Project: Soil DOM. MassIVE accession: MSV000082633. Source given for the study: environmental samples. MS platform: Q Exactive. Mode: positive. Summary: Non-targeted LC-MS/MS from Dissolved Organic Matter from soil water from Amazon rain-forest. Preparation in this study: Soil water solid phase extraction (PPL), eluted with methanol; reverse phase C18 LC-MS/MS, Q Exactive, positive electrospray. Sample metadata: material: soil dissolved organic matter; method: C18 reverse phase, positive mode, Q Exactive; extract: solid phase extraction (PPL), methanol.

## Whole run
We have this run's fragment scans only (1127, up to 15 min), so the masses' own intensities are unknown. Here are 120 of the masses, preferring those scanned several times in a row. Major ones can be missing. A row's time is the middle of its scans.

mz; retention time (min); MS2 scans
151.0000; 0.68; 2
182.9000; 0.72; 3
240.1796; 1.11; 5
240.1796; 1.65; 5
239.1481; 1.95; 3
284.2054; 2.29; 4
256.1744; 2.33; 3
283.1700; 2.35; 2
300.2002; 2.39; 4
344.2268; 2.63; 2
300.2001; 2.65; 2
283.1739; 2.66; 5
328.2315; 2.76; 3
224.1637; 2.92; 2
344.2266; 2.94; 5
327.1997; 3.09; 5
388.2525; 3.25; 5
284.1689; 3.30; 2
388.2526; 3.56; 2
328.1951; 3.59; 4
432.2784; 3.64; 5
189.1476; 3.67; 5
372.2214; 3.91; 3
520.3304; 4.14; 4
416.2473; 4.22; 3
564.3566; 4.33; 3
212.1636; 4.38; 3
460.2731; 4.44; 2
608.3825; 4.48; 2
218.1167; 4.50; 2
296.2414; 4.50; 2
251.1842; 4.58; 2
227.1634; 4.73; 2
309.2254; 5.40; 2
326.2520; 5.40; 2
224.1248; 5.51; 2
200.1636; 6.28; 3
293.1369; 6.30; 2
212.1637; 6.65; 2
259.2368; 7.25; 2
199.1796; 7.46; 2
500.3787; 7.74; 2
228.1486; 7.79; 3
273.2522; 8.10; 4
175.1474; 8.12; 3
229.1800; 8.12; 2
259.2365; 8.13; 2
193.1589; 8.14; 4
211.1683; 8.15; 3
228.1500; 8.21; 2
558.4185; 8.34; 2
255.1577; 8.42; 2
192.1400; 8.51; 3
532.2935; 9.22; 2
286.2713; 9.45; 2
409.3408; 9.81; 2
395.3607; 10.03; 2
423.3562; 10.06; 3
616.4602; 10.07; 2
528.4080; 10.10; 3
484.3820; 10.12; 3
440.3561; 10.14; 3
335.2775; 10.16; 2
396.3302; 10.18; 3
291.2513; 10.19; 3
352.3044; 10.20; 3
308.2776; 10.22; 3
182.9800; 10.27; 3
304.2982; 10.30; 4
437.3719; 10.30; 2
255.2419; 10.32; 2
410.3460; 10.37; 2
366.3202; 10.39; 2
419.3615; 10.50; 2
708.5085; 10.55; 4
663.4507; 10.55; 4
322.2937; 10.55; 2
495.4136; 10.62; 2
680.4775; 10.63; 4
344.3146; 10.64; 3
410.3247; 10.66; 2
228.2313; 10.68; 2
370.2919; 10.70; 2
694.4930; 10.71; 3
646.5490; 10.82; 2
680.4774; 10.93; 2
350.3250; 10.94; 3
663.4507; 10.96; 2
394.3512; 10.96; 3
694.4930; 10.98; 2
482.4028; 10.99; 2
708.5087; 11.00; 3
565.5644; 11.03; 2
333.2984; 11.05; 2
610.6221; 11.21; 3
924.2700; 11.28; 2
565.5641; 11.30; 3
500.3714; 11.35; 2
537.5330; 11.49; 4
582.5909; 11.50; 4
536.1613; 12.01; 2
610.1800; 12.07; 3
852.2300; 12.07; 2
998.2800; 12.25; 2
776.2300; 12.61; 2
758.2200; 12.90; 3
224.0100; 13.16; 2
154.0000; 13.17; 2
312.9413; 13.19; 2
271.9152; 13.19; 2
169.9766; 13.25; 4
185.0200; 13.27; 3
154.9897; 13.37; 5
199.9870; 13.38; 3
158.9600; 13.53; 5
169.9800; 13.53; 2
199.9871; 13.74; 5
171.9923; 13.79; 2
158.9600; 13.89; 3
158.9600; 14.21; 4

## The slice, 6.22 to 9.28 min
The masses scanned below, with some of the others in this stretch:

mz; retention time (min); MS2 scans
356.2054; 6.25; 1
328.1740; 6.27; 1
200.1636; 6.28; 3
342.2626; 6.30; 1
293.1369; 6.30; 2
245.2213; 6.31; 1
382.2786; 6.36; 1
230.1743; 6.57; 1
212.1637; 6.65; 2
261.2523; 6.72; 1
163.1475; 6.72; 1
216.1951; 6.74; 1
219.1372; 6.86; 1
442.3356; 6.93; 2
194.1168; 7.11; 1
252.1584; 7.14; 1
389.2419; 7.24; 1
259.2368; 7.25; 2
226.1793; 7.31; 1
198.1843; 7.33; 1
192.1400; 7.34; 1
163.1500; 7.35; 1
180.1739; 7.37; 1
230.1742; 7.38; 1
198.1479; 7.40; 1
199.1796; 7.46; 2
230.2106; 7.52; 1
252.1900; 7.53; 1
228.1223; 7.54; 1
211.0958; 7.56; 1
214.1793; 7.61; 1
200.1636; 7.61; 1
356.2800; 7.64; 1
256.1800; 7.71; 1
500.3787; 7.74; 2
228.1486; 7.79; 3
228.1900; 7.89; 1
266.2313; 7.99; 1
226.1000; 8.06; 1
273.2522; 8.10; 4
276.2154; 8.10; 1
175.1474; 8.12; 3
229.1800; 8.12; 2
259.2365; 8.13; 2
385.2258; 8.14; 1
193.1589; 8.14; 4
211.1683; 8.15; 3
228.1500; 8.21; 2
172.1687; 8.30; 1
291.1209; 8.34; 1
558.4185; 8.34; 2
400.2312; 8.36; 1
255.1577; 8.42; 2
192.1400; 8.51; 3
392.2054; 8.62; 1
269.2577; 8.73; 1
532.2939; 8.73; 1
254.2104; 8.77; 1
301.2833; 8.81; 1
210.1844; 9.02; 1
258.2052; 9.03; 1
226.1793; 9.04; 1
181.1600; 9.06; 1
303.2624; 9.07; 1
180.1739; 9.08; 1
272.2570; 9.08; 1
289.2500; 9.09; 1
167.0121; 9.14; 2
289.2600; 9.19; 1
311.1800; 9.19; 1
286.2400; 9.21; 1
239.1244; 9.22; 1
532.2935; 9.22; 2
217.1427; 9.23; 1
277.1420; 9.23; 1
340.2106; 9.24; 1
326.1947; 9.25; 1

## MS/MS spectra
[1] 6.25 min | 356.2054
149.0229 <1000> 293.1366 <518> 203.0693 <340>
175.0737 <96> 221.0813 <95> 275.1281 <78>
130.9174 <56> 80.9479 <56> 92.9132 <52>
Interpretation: Likely formula C18H26O6 ([M+NH4]+, ion C18H30NO6+). (p = 0.73).
Annotated peaks:
- 149.0229: C8H5O3+
- 175.0737: C11H11O2+
- 293.1366: C16H21O5+

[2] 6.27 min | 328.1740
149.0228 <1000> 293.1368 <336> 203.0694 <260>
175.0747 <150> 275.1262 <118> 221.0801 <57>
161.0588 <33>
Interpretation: Likely formula C16H22O6 ([M+NH4]+, ion C16H26NO6+). (p = 0.80). Class: Benzene and substituted derivatives.
Annotated peaks:
- 149.0228: C8H5O3+
- 175.0747: C11H11O2+
- 275.1262: C16H19O4+ loss of 2 H2O + NH3
- 293.1368: C16H21O5+ loss of H2O + NH3
Candidates for C16H22O6 [M+NH4]+, with the chance of each:
- bis(2-hydroxy-2-methylpropyl) benzene-1,4-dicarboxylate, CC(C)(O)COC(=O)c1ccc(C(=O)OCC(C)(C)O)cc1 0.10
- bis(3-hydroxybutan-2-yl) benzene-1,4-dicarboxylate, CC(O)C(C)OC(=O)c1ccc(C(=O)OC(C)C(C)O)cc1 0.04
- bis(2-hydroxybutyl) benzene-1,4-dicarboxylate, CCC(O)COC(=O)c1ccc(C(=O)OCC(O)CC)cc1 0.03
- none of these 0.83

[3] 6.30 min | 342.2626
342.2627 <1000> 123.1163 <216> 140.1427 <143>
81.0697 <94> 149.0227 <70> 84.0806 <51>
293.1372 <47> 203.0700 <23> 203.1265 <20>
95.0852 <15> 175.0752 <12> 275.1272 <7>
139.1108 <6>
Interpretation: Composition C19H36NO4+; not identified further. (p = 1.00). Class: Fatty Acyls.
Annotated peaks:
- 81.0697: C6H9+
- 84.0806: C5H10N+
- 95.0852: C7H11+
- 123.1163: C9H15+
- 140.1427: C9H18N+
- 175.0752: C11H11O2+
- 203.1265: C10H19O4+
- 342.2627: C19H36NO4+ precursor

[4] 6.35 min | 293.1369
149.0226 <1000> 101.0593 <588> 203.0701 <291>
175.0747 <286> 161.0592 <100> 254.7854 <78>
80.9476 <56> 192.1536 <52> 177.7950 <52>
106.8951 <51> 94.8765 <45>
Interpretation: Appears at about the same time as scan 2, and the two masses fit one molecule, C16H22O6, as [M+NH4]+ there and [M+H-H2O]+ here. The ion is then C16H21O5+.
Annotated peaks:
- 101.0593: C5H9O2+
- 149.0226: C8H5O3+
- 161.0592: C10H9O2+
- 175.0747: C11H11O2+
- 203.0701: C12H11O3+ loss of C4H10O2

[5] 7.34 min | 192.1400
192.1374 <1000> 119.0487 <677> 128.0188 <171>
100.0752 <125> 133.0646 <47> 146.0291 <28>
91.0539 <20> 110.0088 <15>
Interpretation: Tentatively DEET, CCN(CC)C(=O)c1cccc(C)c1 (C12H17NO, [M+H]+). (p = 0.53).
Annotated peaks:
- 100.0752: C5H10NO+ loss of C7H8
- 119.0487: C8H7O+ loss of C4H11N
- 133.0646: C9H9O+ loss of C3H9N
- 192.1374: C12H18NO+ precursor
Candidates for C12H17NO [M+H]+, with the chance of each:
- DEET, CCN(CC)C(=O)c1cccc(C)c1 0.53
- N,N-diethyl-4-methylbenzamide, CCN(CC)C(=O)c1ccc(C)cc1 0.04
- none of these 0.43

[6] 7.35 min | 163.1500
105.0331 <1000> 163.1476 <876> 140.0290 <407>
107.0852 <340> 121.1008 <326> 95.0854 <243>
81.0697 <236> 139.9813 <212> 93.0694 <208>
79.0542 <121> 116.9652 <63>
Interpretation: Tentative composition C12H19+.

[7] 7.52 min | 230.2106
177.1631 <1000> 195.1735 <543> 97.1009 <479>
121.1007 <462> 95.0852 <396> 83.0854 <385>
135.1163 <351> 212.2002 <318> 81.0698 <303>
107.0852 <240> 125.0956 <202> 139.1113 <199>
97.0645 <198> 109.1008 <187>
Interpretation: Composition C13H28NO2+; not identified further. (p = 0.99).
Annotated peaks:
- 81.0698: C6H9+
- 83.0854: C6H11+
- 95.0852: C7H11+
- 97.0645: C6H9O+
- 97.1009: C7H13+
- 107.0852: C8H11+
- 109.1008: C8H13+
- 121.1007: C9H13+
- 125.0956: C8H13O+
- 135.1163: C10H15+
- 177.1631: C13H21+ loss of 2 H2O + NH3
- 195.1735: C13H23O+ loss of H2O + NH3
- 212.2002: C13H26NO+ loss of H2O

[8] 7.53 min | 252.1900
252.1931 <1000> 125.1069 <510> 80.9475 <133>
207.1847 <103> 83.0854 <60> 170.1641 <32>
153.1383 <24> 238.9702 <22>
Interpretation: Unassigned.

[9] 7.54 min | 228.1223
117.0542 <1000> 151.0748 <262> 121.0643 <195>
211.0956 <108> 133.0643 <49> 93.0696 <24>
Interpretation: Composition C11H18NO4+; not identified further. (p = 1.00). Class: Phenol ethers.
Annotated peaks:
- 117.0542: C5H9O3+
- 121.0643: C8H9O+
- 133.0643: C9H9O+
- 151.0748: C9H11O2+ loss of C2H7NO2
- 211.0956: C11H15O4+ loss of NH3

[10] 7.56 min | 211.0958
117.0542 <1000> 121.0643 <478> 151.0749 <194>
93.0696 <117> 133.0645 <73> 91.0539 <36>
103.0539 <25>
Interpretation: Likely formula C11H14O4 ([M+H]+, ion C11H15O4+). (p = 0.99). Class: Phenol ethers.
Annotated peaks:
- 93.0696: C7H9+
- 117.0542: C5H9O3+ loss of C6H6O
- 121.0643: C8H9O+ loss of C3H6O3
- 133.0645: C9H9O+ loss of C2H6O3
- 151.0749: C9H11O2+ loss of C2H4O2

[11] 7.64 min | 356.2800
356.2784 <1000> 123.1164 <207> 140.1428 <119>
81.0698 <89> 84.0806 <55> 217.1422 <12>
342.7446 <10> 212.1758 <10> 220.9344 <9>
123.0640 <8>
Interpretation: By mass alone: 140.1428 C9H18N+, 123.1164 C9H15+, 84.0806 C5H10N+, 81.0698 C6H9+. Possible markers: 84.0806 (lysine or pipecolate immonium).

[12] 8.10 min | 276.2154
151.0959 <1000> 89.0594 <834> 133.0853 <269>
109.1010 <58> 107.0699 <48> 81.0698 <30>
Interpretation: Tentative composition C14H30NO4+. (p = 0.83).
Annotated peaks:
- 107.0699: C4H11O3+
- 109.1010: C8H13+
- 151.0959: C6H15O4+
Candidates for C14H26O4 [M+NH4]+, with the chance of each:
- 2-[2-(2-octa-2,7-dienoxyethoxy)ethoxy]ethanol, C=CCCCC=CCOCCOCCOCCO 0.17
- none of these 0.83

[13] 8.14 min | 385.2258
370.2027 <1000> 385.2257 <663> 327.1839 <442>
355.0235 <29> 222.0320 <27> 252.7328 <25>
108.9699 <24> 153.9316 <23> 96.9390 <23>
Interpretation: Composition C26H29N2O+; not identified further. (p = 0.98).
Annotated peaks:
- 327.1839: C23H23N2+ loss of C3H6O
- 370.2027: C25H26N2O+•
- 385.2257: C26H29N2O+ precursor

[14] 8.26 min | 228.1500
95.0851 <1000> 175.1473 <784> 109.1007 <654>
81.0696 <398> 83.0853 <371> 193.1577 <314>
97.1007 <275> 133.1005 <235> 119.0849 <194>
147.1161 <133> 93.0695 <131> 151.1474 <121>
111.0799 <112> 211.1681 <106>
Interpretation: By mass alone: 151.1474 C11H19+, 147.1161 C11H15+, 133.1005 C10H13+, 119.0849 C9H11+, 109.1007 C8H13+, 97.1007 C7H13+, 95.0851 C7H11+, 93.0695 C7H9+, 83.0853 C6H11+, 81.0696 C6H9+.

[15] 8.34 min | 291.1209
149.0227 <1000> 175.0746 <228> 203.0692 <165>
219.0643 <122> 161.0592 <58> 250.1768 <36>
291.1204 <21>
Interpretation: Tentative formulas, best first: C16H19O5+ 0.67. If right, neutral C16H18O5, [M+H]+. If C16H19O5+: assigned product ions: 219.0643 C12H11O4+, 203.0692 C12H11O3+, 175.0746 C11H11O2+, 161.0592 C10H9O2+, 149.0227 C8H5O3+.

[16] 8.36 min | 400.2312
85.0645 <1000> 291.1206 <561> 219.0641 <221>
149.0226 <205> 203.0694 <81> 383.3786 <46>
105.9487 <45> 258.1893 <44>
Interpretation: Tentative composition C20H34NO7+. (p = 0.79).
Annotated peaks:
- 85.0645: C5H9O+
- 149.0226: C8H5O3+
- 203.0694: C12H11O3+
- 219.0641: C12H11O4+

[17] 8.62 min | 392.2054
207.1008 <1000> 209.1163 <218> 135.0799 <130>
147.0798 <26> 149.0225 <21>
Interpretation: Composition C21H30NO6+; not identified further. (p = 1.00). Class: Benzene and substituted derivatives.
Annotated peaks:
- 135.0799: C9H11O+
- 207.1008: C12H15O3+
- 209.1163: C12H17O3+

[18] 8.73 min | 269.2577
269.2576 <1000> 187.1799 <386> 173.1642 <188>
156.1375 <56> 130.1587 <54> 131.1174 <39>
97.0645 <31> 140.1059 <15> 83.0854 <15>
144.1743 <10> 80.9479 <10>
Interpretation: Likely formula C16H32N2O ([M+H]+, ion C16H33N2O+). (p = 0.74).
Annotated peaks:
- 97.0645: C6H9O+
- 130.1587: C8H20N+
- 131.1174: C6H15N2O+
- 156.1375: C9H18NO+
- 173.1642: C9H21N2O+ loss of C7H12
- 187.1799: C10H23N2O+ loss of C6H10
- 269.2576: C16H33N2O+ precursor
Candidates for C16H32N2O [M+H]+, with the chance of each:
- CCCCCCCCNC(=O)CNC1CCCCC1 (in silico) 0.08
- 1-cyclohexyl-3-nonylurea, CCCCCCCCCNC(=O)NC1CCCCC1 0.05
- none of these 0.87

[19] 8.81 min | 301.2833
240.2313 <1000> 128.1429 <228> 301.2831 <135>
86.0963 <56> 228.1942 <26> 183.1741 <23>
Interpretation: Tentative composition C17H37N2O2+. (p = 0.75).
Annotated peaks:
- 86.0963: C5H12N+
- 128.1429: C8H18N+
- 240.2313: C15H30NO+ loss of C2H7NO
- 301.2831: C17H37N2O2+ precursor

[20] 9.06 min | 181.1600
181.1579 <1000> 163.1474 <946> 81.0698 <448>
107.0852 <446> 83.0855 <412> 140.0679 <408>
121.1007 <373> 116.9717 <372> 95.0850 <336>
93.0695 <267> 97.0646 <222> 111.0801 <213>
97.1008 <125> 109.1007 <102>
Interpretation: By mass alone: 121.1007 C9H13+, 111.0801 C7H11O+, 109.1007 C8H13+, 107.0852 C8H11+, 97.1008 C7H13+, 97.0646 C6H9O+, 95.0850 C7H11+, 93.0695 C7H9+, 83.0855 C6H11+, 81.0698 C6H9+.

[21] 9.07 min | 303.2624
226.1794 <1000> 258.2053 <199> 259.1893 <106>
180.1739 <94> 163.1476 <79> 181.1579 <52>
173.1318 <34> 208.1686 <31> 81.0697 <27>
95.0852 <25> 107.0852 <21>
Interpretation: Tentative composition C16H35N2O3+. (p = 0.60).
Annotated peaks:
- 163.1476: C12H19+
- 226.1794: C13H24NO2+
- 258.2053: C14H28NO3+ loss of C2H7N

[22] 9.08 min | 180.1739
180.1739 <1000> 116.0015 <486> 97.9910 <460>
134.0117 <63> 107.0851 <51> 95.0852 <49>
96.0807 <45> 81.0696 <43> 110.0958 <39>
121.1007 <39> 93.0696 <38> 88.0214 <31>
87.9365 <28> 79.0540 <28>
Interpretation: Composition C12H22N+; not identified further. A better scan would help confirm this.

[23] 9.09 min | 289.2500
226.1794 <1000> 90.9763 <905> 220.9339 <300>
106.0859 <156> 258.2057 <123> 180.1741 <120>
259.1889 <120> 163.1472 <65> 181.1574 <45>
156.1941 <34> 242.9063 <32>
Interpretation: By mass alone: 163.1472 C12H19+, 106.0859 C4H12NO2+.

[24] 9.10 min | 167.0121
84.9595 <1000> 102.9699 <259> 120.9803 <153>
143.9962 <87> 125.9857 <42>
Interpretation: Reads as inorganic or metal-containing ion. (p = 0.80)

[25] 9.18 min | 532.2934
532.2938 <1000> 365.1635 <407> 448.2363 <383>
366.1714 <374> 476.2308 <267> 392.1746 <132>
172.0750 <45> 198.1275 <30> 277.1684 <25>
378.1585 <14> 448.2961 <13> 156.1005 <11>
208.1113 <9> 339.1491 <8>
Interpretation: Mass differences fit C4H8 to 476.2308. Tentative formulas, best first: C35H38N3O2+ 0.61. If right, neutral C35H37N3O2, [M+H]+. If C35H38N3O2+: assigned product ions: 476.2308 C31H30N3O2+, 448.2363 C30H30N3O+, 392.1746 C26H22N3O+, 365.1635 C25H21N2O+, 277.1684 C19H21N2+, 198.1275 C14H16N+, 172.0750 C11H10NO+.

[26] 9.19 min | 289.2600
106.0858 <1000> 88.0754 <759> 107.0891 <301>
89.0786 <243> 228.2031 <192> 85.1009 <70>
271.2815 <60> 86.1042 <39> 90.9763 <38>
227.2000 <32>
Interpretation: By mass alone: 106.0858 C4H12NO2+, 88.0754 C4H10NO+, 85.1009 C6H13+.

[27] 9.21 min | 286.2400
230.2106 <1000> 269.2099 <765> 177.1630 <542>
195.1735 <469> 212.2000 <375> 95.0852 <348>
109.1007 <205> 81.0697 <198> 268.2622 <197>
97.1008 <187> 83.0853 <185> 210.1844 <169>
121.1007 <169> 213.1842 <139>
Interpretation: By mass alone: 83.0853 C6H11+, 81.0697 C6H9+.

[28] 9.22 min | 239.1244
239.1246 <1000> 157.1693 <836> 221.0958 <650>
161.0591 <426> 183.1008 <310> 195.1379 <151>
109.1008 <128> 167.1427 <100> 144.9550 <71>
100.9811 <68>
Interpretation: Composition C11H20NaO4+; not identified further. This ion alone may not settle the call.

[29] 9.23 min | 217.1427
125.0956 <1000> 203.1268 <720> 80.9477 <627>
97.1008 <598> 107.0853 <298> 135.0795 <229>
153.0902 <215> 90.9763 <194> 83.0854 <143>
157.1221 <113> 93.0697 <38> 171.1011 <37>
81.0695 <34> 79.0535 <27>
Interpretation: Tentatively Dimethyl azelate, COC(=O)CCCCCCCC(=O)OC (C11H20O4, [M+H]+). (p = 0.70). Class: Fatty Acyls.
Annotated peaks:
- 83.0854: C6H11+
- 97.1008: C7H13+
- 107.0853: C8H11+
- 125.0956: C8H13O+ loss of C3H8O3
- 135.0795: C9H11O+
- 153.0902: C9H13O2+
- 157.1221: C9H17O2+ loss of C2H4O2
- 203.1268: C10H19O4+ loss of CH2
Candidates for C11H20O4 [M+H]+, with the chance of each:
- Dimethyl azelate, COC(=O)CCCCCCCC(=O)OC 0.70
- 10-Methoxy-10-oxodecanoic acid, COC(=O)CCCCCCCCC(=O)O 0.04
- none of these 0.26

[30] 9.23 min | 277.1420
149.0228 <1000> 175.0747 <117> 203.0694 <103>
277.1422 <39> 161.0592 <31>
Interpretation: Likely formula C16H20O4 ([M+H]+, ion C16H21O4+). (p = 0.70).
Annotated peaks:
- 149.0228: C8H5O3+
- 175.0747: C11H11O2+
- 203.0694: C12H11O3+ loss of C4H10O
- 277.1422: C16H21O4+ precursor

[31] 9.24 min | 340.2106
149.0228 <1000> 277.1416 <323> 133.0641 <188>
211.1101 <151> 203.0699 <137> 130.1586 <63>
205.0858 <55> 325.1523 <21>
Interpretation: Likely formula C18H26O5 ([M+NH4]+, ion C18H30NO5+). (p = 0.78).
Annotated peaks:
- 133.0641: C9H9O+
- 149.0228: C8H5O3+
- 211.1101: C15H15O+
- 277.1416: C16H21O4+

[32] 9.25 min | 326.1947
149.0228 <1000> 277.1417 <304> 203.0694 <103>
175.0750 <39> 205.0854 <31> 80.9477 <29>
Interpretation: Likely formula C17H24O5 ([M+NH4]+, ion C17H28NO5+). (p = 0.84). Class: Benzene and substituted derivatives.
Annotated peaks:
- 149.0228: C8H5O3+
- 277.1417: C16H21O4+

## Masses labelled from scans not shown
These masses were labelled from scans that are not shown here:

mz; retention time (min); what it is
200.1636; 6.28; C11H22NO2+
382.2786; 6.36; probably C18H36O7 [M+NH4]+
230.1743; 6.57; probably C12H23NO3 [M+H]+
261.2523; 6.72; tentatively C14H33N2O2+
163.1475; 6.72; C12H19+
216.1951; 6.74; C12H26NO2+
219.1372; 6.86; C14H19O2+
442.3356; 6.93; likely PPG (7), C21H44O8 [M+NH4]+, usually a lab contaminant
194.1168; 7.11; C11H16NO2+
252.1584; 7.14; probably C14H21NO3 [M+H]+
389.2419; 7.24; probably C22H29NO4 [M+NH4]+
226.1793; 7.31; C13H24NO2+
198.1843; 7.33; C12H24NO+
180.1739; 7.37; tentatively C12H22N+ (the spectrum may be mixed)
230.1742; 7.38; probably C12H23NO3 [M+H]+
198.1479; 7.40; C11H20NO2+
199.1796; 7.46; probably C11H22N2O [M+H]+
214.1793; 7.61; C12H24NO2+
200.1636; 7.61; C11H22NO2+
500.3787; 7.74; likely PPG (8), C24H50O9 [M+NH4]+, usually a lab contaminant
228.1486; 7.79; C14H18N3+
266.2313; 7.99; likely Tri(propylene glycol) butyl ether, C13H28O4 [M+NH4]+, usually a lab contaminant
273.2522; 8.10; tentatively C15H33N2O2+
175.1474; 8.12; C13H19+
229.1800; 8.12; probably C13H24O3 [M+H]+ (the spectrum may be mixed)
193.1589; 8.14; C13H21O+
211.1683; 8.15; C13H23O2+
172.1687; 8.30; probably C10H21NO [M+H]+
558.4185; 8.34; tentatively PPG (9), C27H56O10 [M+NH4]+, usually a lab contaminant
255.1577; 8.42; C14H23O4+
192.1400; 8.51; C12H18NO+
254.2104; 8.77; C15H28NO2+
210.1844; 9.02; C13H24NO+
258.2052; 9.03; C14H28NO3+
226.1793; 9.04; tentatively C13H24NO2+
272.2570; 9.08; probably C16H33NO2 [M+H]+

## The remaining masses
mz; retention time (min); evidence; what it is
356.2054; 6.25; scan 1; probably C18H26O6 [M+NH4]+
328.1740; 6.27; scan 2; probably C16H22O6 [M+NH4]+
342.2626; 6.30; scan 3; C19H36NO4+
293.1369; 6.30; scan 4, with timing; probably [M+H-H2O]+ of the molecule that gives 328.1740 (C16H22O6)
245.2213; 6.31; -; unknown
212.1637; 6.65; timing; probably [M+H-H2O]+ of the molecule that gives 230.1743 (C12H23NO3)
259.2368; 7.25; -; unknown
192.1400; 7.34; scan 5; tentatively DEET, C12H17NO [M+H]+
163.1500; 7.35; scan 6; tentatively C12H19+
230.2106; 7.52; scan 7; C13H28NO2+
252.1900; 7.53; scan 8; unknown
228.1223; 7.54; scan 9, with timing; probably [M+NH4]+ of the molecule that gives 211.0958 (C11H14O4)
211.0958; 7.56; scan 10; probably C11H14O4 [M+H]+
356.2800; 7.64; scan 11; unknown
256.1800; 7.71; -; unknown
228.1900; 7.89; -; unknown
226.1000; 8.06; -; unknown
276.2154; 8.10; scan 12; tentatively C14H30NO4+
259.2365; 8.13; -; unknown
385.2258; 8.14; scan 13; C26H29N2O+
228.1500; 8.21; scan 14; unknown
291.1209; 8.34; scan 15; unknown
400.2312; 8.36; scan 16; tentatively C20H34NO7+
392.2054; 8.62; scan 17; C21H30NO6+
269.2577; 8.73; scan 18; probably C16H32N2O [M+H]+
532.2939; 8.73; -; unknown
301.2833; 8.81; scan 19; tentatively C17H37N2O2+
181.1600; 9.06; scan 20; unknown
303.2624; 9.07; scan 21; tentatively C16H35N2O3+
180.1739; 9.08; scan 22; probably C12H22N+
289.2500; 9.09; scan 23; unknown
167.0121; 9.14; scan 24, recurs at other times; probably an inorganic or metal-containing ion (perhaps background, or a peak's tail)
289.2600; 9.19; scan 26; unknown
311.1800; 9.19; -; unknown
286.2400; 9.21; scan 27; unknown
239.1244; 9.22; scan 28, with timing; probably [M+Na]+ of the molecule that gives 217.1427 (tentatively Dimethyl azelate)
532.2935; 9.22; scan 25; unknown
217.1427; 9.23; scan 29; tentatively Dimethyl azelate, C11H20O4 [M+H]+
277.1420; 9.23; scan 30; probably C16H20O4 [M+H]+
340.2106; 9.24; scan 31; probably C18H26O5 [M+NH4]+
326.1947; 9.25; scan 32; probably C17H24O5 [M+NH4]+

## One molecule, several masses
- At 6.27 min, 2 masses probably come from one molecule, C16H22O6: 328.1740 [M+NH4]+ and 293.1369 [M+H-H2O]+.
- At 6.57 min, 2 masses probably come from one molecule, C12H23NO3: 230.1743 [M+H]+ and 212.1637 [M+H-H2O]+.
- At 7.56 min, 2 masses probably come from one molecule, C11H14O4: 211.0958 [M+H]+ and 228.1223 [M+NH4]+.
- At 9.23 min, 2 masses probably come from one molecule, tentatively Dimethyl azelate (C11H20O4): 217.1427 [M+H]+ and 239.1244 [M+Na]+.